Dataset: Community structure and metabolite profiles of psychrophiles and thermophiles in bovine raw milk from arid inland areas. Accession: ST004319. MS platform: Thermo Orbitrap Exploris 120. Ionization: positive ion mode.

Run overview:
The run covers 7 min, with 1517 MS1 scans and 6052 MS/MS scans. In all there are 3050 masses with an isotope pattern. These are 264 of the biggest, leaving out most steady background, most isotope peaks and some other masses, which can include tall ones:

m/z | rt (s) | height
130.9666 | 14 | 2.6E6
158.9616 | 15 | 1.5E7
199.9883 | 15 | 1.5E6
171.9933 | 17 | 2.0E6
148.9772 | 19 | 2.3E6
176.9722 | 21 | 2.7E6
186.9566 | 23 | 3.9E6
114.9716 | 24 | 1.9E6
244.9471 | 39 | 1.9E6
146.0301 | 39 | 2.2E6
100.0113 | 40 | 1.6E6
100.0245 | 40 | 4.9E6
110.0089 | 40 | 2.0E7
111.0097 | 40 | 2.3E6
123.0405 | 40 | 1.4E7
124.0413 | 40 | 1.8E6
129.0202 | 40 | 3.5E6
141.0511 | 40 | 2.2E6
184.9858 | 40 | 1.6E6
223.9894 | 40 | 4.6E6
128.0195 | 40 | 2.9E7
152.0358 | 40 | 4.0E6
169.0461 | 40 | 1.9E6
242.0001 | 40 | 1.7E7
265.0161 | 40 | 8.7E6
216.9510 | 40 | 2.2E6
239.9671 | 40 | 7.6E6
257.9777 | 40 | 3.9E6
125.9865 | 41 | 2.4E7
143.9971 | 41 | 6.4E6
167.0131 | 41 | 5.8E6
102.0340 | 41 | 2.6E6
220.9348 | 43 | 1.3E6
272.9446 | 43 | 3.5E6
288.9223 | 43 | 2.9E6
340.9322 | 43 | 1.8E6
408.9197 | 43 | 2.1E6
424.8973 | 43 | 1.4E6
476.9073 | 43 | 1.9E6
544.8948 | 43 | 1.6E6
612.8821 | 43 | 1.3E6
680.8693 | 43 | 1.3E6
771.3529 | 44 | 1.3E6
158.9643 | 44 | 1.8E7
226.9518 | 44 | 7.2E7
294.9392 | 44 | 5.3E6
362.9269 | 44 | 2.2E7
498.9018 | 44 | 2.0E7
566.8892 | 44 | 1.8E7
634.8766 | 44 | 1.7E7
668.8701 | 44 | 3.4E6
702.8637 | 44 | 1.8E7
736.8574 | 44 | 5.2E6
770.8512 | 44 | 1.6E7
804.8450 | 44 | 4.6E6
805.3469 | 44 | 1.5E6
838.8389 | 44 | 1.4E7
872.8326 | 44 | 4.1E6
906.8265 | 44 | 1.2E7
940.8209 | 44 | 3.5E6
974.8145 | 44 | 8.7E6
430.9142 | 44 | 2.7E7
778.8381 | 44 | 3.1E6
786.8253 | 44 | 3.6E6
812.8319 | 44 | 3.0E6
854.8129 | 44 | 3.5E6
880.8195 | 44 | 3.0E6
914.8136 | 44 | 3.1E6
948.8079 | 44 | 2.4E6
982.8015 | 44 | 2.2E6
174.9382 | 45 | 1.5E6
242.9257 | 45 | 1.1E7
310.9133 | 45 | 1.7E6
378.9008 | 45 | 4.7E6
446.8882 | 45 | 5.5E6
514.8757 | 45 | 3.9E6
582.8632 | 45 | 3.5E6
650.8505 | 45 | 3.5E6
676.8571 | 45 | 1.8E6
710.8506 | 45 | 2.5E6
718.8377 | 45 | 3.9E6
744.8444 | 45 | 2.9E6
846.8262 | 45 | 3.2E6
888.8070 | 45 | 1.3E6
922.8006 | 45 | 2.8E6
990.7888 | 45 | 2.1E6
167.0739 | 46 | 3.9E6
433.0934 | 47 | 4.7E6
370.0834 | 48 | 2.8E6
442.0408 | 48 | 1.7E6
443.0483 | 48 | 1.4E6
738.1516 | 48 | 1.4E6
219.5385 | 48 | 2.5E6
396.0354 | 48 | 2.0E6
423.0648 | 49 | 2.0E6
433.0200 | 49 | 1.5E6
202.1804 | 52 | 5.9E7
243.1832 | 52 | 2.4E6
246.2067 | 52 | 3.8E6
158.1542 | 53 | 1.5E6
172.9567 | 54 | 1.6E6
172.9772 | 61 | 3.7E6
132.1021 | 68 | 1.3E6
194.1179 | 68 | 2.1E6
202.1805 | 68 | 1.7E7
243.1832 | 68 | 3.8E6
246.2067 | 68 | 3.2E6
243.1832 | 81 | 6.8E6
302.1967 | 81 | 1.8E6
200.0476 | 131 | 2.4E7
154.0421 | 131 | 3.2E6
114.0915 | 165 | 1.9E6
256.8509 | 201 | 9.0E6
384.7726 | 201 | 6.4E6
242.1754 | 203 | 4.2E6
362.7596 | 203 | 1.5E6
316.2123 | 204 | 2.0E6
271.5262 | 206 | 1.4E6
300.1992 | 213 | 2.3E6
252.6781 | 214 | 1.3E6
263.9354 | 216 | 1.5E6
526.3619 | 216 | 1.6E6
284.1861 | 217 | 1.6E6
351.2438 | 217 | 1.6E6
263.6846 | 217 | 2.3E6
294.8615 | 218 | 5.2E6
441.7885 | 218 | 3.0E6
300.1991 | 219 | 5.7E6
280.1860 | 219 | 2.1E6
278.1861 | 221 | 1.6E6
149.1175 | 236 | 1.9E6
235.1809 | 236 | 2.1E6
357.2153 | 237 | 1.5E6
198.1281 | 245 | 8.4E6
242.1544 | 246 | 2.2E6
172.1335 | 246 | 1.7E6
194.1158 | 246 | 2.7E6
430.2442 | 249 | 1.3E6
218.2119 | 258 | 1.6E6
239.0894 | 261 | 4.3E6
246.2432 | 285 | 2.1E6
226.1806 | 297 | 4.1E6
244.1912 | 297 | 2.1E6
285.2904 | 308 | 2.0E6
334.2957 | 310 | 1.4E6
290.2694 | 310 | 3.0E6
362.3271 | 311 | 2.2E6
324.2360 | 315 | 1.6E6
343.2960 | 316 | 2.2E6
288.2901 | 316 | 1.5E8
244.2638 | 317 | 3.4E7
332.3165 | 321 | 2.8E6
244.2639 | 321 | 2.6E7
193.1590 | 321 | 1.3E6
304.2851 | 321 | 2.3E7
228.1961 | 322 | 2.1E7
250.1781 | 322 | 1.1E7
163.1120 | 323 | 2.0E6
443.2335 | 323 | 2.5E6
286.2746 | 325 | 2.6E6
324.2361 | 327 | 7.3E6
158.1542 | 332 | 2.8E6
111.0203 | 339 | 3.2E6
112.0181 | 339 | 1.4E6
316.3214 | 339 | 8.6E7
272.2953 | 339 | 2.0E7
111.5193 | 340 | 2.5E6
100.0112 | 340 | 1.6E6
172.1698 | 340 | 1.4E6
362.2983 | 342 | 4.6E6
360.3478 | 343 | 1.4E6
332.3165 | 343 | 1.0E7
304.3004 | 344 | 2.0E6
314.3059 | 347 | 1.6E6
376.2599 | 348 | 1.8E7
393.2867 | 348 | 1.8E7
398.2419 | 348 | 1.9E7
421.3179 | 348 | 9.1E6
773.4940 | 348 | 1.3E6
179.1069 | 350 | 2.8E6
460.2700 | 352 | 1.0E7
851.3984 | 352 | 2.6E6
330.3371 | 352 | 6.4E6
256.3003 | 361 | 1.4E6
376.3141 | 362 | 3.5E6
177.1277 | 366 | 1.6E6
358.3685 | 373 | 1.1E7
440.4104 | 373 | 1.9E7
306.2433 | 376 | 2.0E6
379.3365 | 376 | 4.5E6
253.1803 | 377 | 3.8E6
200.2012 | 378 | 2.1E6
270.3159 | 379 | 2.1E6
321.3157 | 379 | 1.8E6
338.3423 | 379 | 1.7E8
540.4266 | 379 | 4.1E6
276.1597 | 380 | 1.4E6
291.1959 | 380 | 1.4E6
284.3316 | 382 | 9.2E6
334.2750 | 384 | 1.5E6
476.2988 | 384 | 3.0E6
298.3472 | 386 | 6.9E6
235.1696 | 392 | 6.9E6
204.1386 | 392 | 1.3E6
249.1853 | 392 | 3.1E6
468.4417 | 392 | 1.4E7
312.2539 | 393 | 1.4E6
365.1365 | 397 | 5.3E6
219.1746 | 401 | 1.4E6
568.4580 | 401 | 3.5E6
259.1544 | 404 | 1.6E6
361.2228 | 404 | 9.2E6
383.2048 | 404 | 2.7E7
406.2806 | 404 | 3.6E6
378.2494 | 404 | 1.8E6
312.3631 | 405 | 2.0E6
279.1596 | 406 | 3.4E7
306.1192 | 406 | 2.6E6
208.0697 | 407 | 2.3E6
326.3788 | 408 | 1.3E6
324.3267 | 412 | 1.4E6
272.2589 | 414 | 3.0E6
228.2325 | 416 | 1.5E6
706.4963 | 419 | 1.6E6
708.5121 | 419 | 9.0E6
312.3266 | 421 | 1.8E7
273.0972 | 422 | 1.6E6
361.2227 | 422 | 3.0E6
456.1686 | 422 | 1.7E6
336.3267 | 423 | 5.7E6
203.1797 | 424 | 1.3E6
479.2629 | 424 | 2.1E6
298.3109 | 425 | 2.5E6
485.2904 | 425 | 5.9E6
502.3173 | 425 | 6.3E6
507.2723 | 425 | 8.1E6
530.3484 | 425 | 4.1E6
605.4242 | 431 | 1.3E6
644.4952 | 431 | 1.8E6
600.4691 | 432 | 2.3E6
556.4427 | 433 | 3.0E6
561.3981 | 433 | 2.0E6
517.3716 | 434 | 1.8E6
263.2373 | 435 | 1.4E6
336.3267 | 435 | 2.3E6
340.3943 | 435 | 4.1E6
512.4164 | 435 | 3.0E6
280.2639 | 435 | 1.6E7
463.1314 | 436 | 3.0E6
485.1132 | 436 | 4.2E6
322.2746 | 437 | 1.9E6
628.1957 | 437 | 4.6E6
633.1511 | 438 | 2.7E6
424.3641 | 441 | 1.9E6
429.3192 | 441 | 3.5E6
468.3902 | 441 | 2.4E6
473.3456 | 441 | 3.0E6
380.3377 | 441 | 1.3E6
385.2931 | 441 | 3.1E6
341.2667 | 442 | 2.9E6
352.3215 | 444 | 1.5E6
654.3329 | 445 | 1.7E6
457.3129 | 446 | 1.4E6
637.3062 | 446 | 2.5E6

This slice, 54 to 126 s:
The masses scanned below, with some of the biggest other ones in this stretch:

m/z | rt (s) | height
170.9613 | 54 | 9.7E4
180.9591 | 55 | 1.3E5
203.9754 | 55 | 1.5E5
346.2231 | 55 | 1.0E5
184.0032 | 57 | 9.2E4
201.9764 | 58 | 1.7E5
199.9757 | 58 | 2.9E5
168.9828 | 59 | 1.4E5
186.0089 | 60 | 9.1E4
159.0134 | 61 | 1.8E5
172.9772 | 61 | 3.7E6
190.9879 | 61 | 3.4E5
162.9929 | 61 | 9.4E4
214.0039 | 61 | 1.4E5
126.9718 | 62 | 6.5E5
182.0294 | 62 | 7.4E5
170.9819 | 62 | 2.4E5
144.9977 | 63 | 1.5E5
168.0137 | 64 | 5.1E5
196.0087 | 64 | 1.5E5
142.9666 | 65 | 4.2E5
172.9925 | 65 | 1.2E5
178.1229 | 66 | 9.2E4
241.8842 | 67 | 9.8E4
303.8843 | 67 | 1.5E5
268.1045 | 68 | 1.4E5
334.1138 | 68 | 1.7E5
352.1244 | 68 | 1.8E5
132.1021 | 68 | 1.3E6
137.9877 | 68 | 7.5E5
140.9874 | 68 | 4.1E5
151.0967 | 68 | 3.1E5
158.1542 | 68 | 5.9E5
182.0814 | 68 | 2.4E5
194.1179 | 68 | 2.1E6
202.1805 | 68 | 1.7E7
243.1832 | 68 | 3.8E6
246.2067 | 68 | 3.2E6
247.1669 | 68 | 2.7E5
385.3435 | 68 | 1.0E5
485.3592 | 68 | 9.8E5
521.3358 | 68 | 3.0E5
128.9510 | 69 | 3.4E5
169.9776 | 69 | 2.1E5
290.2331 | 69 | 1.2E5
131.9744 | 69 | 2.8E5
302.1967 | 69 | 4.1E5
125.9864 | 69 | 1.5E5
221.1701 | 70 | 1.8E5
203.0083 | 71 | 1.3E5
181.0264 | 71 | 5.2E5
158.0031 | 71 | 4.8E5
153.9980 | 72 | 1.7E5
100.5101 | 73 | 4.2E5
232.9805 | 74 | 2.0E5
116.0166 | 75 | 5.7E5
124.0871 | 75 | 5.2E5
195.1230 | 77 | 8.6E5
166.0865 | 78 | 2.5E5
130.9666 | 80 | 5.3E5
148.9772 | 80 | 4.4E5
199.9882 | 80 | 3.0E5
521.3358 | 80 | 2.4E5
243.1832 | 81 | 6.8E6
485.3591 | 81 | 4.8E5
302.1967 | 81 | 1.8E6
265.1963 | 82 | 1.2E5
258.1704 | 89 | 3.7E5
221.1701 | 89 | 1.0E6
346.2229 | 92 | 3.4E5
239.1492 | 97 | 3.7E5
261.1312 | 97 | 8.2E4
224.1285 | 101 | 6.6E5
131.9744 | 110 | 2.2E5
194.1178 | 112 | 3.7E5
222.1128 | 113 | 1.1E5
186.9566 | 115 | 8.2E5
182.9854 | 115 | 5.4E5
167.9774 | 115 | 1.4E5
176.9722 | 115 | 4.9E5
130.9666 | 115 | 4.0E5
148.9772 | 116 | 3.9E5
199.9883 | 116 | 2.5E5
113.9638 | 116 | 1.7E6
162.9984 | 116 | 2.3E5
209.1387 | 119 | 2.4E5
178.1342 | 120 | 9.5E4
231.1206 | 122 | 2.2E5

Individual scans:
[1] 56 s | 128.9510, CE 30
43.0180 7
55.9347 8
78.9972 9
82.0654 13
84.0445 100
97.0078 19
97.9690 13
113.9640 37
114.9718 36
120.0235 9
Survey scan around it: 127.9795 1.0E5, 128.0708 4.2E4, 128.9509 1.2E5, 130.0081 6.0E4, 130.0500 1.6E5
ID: No annotation.

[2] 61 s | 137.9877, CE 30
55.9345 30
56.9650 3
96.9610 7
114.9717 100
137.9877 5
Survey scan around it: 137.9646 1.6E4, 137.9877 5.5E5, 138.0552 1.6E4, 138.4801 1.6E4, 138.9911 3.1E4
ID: Likely inorganic or metal-containing ion. (p = 0.80)

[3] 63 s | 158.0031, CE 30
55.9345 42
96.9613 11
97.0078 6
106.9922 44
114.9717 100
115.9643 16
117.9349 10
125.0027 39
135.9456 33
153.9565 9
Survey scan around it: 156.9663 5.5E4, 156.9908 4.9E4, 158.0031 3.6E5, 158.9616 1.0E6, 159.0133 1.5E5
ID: Likely inorganic or metal-containing ion. (p = 0.80)

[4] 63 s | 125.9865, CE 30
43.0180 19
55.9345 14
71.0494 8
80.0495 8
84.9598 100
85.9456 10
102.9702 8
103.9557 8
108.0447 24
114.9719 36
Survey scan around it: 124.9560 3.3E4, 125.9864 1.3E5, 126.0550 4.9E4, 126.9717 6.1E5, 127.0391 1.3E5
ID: Likely inorganic or metal-containing ion. (p = 0.80)

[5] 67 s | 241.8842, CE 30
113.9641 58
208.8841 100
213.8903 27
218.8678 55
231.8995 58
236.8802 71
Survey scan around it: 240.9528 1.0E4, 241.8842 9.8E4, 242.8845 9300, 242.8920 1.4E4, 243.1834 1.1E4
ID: Likely inorganic or metal-containing ion. (p = 0.80)

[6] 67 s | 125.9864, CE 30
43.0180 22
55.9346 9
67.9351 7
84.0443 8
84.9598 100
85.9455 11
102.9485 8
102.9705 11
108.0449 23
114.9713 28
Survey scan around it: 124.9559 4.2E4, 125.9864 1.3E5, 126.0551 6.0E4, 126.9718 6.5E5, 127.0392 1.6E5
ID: Likely inorganic or metal-containing ion. (p = 0.80)

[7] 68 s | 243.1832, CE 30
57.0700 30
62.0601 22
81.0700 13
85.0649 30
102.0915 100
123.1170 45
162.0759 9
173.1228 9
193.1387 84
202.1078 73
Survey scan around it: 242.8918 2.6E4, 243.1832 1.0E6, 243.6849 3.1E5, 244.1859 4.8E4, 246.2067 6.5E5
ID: Likely multiply charged ion. Another ion of the same compound would help confirm this. (p = 0.90)

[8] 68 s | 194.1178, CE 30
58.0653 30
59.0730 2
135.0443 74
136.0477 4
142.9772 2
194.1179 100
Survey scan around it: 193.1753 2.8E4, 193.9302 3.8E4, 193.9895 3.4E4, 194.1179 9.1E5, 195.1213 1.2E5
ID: Tentatively (4-carboxyphenyl)methyl-trimethylazanium, C[N+](C)(C)Cc1ccc(C(=O)O)cc1 (C11H16NO2, [M]+). (p = 0.57).
Candidates for C11H16NO2 [M]+, with the chance of each: (4-carboxyphenyl)methyl-trimethylazanium, C[N+](C)(C)Cc1ccc(C(=O)O)cc1 (57%); (3-carboxyphenyl)methyl-trimethylazanium, C[N+](C)(C)Cc1cccc(C(=O)O)c1 (6%); none of these (37%)

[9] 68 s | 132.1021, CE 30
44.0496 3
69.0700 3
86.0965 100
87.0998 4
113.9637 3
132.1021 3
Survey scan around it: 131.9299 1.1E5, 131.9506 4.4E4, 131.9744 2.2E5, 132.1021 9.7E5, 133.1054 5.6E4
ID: [M+H]+ of C6H13NO2; a weak lead is Leucine, CC(C)CC(N)C(=O)O or something close to it. (p = 0.54). Likely class: Carboxylic acids and derivatives.
Candidates for C6H13NO2 [M+H]+, with the chance of each: Leucine, CC(C)CC(N)C(=O)O (48%); Isoleucine, CCC(C)C(N)C(=O)O (9%); none of these (43%)

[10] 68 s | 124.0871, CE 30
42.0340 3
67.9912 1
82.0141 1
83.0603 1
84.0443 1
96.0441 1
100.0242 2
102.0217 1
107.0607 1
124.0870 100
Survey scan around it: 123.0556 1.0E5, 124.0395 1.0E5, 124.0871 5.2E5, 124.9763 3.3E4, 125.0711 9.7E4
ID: The ion is C6H10N3+.

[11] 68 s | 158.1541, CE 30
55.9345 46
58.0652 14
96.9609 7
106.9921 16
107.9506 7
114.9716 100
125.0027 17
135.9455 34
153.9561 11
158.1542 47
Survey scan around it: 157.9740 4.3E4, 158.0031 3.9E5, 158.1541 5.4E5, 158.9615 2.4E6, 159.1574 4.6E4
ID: Likely formula C9H19NO ([M+H]+, ion C9H20NO+). Much of the strong signal is not assigned to this ion.

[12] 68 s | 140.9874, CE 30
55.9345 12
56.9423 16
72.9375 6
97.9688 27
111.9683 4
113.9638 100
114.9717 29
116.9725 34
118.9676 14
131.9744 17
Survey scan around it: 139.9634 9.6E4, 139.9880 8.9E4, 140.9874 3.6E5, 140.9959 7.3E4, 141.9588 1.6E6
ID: Likely inorganic or metal-containing ion. (p = 0.80)

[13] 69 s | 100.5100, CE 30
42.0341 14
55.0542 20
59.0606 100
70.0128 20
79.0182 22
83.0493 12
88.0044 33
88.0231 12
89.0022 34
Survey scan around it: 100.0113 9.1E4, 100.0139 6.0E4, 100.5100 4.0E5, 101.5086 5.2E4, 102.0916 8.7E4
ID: Not annotated.

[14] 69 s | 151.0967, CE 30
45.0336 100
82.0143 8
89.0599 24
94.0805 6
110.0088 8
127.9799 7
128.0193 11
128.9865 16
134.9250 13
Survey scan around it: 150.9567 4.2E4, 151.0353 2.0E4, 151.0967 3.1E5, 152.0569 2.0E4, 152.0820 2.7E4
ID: Tentatively Triethylene glycol, OCCOCCOCCO (C6H14O4, [M+H]+). (p = 0.58). Likely class: Organooxygen compounds. This scan alone may not settle the call.
Candidates for C6H14O4 [M+H]+, with the chance of each: Triethylene glycol, OCCOCCOCCO (58%); 1-[1-(1-hydroxyethoxy)ethoxy]ethanol, CC(O)OC(C)OC(C)O (5%); none of these (37%)

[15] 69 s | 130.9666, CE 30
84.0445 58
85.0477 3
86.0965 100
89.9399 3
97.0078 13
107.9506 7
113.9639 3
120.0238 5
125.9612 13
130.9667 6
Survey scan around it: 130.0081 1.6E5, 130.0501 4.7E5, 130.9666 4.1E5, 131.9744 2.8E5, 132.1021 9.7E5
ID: Likely iron adduct ion: FeC2H5NO2+. This scan alone may not settle the call. (p = 0.95)

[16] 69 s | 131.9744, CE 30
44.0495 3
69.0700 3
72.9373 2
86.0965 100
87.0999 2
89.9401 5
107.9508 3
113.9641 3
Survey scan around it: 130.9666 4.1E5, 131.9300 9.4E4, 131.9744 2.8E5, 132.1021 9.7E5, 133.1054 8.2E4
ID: Likely iron adduct ion: FeC2H6NO2+. This scan alone may not settle the call. (p = 0.95) The spectrum may be mixed.

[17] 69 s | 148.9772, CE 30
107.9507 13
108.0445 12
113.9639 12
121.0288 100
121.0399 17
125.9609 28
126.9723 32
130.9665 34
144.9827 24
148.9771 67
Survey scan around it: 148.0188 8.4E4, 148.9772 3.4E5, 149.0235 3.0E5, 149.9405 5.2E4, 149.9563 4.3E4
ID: Likely iron adduct ion: FeC3H6N2Na+. This scan alone may not settle the call. (p = 0.94) The spectrum may be mixed.

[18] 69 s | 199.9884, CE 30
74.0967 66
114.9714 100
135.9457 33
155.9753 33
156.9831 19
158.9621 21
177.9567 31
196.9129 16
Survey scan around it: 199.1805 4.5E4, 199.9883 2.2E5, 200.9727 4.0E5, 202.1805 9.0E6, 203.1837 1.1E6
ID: Likely inorganic or metal-containing ion. (p = 0.80)

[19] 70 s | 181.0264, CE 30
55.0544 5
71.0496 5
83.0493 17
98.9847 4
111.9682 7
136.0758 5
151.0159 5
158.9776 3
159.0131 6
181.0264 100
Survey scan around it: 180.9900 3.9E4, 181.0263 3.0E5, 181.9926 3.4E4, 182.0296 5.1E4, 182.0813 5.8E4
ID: Tentative composition C5H10O5P+. (p = 0.68).
Candidates for C5H9O5P [M+H]+, with the chance of each: O=P12OCC(CO)(CO1)CO2 (16%); CC1(C=O)COP(=O)(O)OC1 (4%); O=P1(O)OCC2(COC2)CO1 (in silico) (3%); none of these (77%)

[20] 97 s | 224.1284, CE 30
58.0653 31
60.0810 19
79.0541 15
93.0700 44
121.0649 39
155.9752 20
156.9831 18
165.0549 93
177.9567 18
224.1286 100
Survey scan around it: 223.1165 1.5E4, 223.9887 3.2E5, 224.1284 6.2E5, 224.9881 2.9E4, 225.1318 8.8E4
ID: The ion is C12H18NO3+. (p = 1.00)

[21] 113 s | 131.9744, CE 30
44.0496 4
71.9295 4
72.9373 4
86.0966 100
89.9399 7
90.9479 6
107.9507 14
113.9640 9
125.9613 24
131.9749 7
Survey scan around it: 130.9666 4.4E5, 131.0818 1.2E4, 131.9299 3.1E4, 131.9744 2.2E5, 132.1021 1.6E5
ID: Likely iron adduct ion: FeC2H6NO2+. This scan alone may not settle the call. (p = 0.95)

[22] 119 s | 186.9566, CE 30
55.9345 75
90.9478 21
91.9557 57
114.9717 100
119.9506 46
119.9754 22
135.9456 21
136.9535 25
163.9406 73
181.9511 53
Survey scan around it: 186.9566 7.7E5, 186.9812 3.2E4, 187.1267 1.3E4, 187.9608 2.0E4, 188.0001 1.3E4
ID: Likely inorganic or metal-containing ion. (p = 0.80)

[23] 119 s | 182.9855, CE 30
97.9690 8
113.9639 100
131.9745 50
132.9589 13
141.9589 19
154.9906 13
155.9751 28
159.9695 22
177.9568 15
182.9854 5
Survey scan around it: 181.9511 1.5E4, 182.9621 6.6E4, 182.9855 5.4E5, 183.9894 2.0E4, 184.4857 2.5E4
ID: Likely inorganic or metal-containing ion. (p = 0.80)

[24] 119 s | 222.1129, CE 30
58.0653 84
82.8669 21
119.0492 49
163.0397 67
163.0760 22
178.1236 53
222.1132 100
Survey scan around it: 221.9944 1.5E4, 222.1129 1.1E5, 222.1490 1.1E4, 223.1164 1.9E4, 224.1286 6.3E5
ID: The ion is C12H16NO3+. (p = 1.00).
Candidates for C12H16NO3 [M]+, with the chance of each: C[N+](C)(C)CC(=O)c1ccc(C(=O)O)cc1 (in silico) (9%); C[N+](C)(C)C(C(=O)O)C(=O)c1ccccc1 (in silico) (7%); none of these (84%)

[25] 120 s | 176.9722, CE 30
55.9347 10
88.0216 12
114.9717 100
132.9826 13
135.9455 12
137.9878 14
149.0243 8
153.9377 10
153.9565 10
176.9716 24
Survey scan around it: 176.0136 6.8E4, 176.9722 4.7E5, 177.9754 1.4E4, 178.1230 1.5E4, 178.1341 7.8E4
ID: Likely inorganic or metal-containing ion. (p = 0.80)

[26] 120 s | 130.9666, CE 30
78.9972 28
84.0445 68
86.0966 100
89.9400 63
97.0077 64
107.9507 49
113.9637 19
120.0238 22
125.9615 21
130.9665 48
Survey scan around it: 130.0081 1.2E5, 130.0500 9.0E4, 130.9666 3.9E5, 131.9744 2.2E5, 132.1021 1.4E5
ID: No annotation.

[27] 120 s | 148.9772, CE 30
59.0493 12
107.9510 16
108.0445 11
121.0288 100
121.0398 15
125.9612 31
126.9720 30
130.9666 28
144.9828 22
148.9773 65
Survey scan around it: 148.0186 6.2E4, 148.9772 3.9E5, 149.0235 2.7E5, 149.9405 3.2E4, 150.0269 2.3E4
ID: Likely iron adduct ion: FeC3H6N2Na+. This scan alone may not settle the call. (p = 0.94)

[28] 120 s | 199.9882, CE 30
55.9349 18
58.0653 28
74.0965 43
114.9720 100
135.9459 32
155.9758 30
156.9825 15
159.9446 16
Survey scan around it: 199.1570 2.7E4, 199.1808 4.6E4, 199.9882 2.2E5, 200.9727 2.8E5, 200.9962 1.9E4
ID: Likely inorganic or metal-containing ion. (p = 0.80)

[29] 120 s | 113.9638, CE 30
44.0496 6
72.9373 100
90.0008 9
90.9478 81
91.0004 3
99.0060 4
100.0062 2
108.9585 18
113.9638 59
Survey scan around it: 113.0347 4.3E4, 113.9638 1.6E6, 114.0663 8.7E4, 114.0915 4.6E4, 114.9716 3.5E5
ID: Likely iron adduct ion: FeC2H4NO+. (p = 0.97)

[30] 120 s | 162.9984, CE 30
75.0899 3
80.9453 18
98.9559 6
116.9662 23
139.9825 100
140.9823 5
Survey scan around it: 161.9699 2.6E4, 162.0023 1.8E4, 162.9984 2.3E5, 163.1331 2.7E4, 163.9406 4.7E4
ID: Likely inorganic or metal-containing ion. (p = 0.80)

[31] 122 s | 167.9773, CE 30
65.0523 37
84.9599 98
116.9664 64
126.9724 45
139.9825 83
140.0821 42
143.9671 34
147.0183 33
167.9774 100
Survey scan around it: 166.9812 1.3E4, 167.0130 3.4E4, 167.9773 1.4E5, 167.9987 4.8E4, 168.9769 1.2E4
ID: Likely inorganic or metal-containing ion. (p = 0.80)

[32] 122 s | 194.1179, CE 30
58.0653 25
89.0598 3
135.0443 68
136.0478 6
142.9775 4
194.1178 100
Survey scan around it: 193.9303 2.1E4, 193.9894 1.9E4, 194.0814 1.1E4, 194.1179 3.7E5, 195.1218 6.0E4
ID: Likely formula C11H15NO2 ([M+H]+, ion C11H16NO2+). (p = 0.79).
Candidates for C11H15NO2 [M+H]+, with the chance of each: 1,3-Benzodioxolylbutanamine, CCC(N)Cc1ccc2c(c1)OCO2 (18%); none of these (82%)

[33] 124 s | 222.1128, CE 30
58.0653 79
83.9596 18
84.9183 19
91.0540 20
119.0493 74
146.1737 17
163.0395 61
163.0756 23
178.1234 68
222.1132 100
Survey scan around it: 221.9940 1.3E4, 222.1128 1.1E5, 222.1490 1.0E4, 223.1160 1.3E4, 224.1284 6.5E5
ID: The ion is C12H16NO3+. (p = 1.00).
Candidates for C12H16NO3 [M]+, with the chance of each: C[N+](C)(C)CC(=O)c1ccc(C(=O)O)cc1 (in silico) (9%); C[N+](C)(C)C(C(=O)O)C(=O)c1ccccc1 (in silico) (7%); none of these (84%)

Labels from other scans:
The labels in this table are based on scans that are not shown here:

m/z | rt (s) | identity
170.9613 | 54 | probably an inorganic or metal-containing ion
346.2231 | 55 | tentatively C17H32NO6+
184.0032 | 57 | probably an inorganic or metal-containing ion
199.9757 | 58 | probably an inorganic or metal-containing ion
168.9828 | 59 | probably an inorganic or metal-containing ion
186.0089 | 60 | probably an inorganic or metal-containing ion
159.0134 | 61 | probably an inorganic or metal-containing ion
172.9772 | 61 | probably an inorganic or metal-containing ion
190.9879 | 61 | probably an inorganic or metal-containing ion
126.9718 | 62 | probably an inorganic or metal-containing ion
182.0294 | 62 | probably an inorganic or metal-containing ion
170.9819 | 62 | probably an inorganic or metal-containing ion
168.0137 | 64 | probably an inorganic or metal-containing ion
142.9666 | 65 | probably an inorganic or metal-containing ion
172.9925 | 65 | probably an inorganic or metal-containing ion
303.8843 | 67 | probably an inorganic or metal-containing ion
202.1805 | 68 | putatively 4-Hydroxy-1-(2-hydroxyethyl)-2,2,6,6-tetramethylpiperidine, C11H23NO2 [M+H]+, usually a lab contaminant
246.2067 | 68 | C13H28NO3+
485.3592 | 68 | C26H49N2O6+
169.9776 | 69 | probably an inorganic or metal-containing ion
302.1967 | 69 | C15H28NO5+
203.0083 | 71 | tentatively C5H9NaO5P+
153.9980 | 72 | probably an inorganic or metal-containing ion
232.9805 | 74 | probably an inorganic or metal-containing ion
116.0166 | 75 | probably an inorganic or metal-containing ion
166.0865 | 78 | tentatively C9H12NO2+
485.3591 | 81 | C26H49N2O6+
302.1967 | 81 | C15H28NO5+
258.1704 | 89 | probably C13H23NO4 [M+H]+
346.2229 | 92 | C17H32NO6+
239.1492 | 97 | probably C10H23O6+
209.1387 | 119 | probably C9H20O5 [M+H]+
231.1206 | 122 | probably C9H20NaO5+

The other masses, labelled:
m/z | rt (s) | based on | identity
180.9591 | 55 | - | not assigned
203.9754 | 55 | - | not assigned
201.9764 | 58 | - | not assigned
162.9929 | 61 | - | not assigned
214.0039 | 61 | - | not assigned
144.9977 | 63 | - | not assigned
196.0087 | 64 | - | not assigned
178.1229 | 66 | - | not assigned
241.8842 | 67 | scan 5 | probably an inorganic or metal-containing ion
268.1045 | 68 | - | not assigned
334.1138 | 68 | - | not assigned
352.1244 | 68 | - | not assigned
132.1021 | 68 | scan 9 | tentatively Leucine or an isomer, C6H13NO2 [M+H]+
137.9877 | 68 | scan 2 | probably an inorganic or metal-containing ion
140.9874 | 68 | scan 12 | probably an inorganic or metal-containing ion
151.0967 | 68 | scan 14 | tentatively Triethylene glycol, C6H14O4 [M+H]+, usually a lab contaminant
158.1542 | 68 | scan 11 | probably C9H19NO [M+H]+ (the spectrum may be mixed)
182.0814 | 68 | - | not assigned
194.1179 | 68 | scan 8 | tentatively (4-carboxyphenyl)methyl-trimethylazanium, C11H16NO2 [M]+, usually a lab contaminant
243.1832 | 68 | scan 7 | probably a multiply charged ion
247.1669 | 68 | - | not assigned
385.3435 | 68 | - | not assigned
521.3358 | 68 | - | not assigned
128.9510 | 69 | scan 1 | not assigned
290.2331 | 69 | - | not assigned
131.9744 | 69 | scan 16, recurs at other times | probably an iron adduct ion (perhaps background, or a peak's tail)
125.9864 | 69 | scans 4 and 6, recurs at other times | probably an inorganic or metal-containing ion (perhaps background, or a peak's tail)
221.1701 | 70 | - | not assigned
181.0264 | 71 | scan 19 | tentatively C5H10O5P+
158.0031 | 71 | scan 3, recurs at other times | probably an inorganic or metal-containing ion (perhaps background, or a peak's tail)
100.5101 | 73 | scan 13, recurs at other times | not assigned (perhaps background, or a peak's tail)
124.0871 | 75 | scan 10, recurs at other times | probably C6H10N3+ (perhaps background, or a peak's tail)
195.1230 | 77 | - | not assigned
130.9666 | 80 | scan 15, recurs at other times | probably an iron adduct ion (perhaps background, or a peak's tail)
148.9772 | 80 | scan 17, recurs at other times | probably an iron adduct ion (perhaps background, or a peak's tail)
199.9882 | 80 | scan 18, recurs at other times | probably an inorganic or metal-containing ion (perhaps background, or a peak's tail)
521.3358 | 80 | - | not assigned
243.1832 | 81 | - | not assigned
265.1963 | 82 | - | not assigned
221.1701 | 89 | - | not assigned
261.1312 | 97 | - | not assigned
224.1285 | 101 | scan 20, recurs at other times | C12H18NO3+ (perhaps background, or a peak's tail)
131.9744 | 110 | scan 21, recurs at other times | probably an iron adduct ion (perhaps background, or a peak's tail)
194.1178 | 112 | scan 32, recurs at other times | probably C11H15NO2 [M+H]+ (perhaps background, or a peak's tail)
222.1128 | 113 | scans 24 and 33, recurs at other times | C12H16NO3+ (perhaps background, or a peak's tail)
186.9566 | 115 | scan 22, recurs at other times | probably an inorganic or metal-containing ion (perhaps background, or a peak's tail)
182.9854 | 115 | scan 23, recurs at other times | probably an inorganic or metal-containing ion (perhaps background, or a peak's tail)
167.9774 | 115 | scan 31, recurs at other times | probably an inorganic or metal-containing ion (perhaps background, or a peak's tail)
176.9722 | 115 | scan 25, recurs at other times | probably an inorganic or metal-containing ion (perhaps background, or a peak's tail)
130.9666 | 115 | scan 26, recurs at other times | not assigned (perhaps background, or a peak's tail)
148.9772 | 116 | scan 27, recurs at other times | probably an iron adduct ion (perhaps background, or a peak's tail)
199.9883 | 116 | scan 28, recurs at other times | probably an inorganic or metal-containing ion (perhaps background, or a peak's tail)
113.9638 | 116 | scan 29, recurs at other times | probably an iron adduct ion (perhaps background, or a peak's tail)
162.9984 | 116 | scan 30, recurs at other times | probably an inorganic or metal-containing ion (perhaps background, or a peak's tail)
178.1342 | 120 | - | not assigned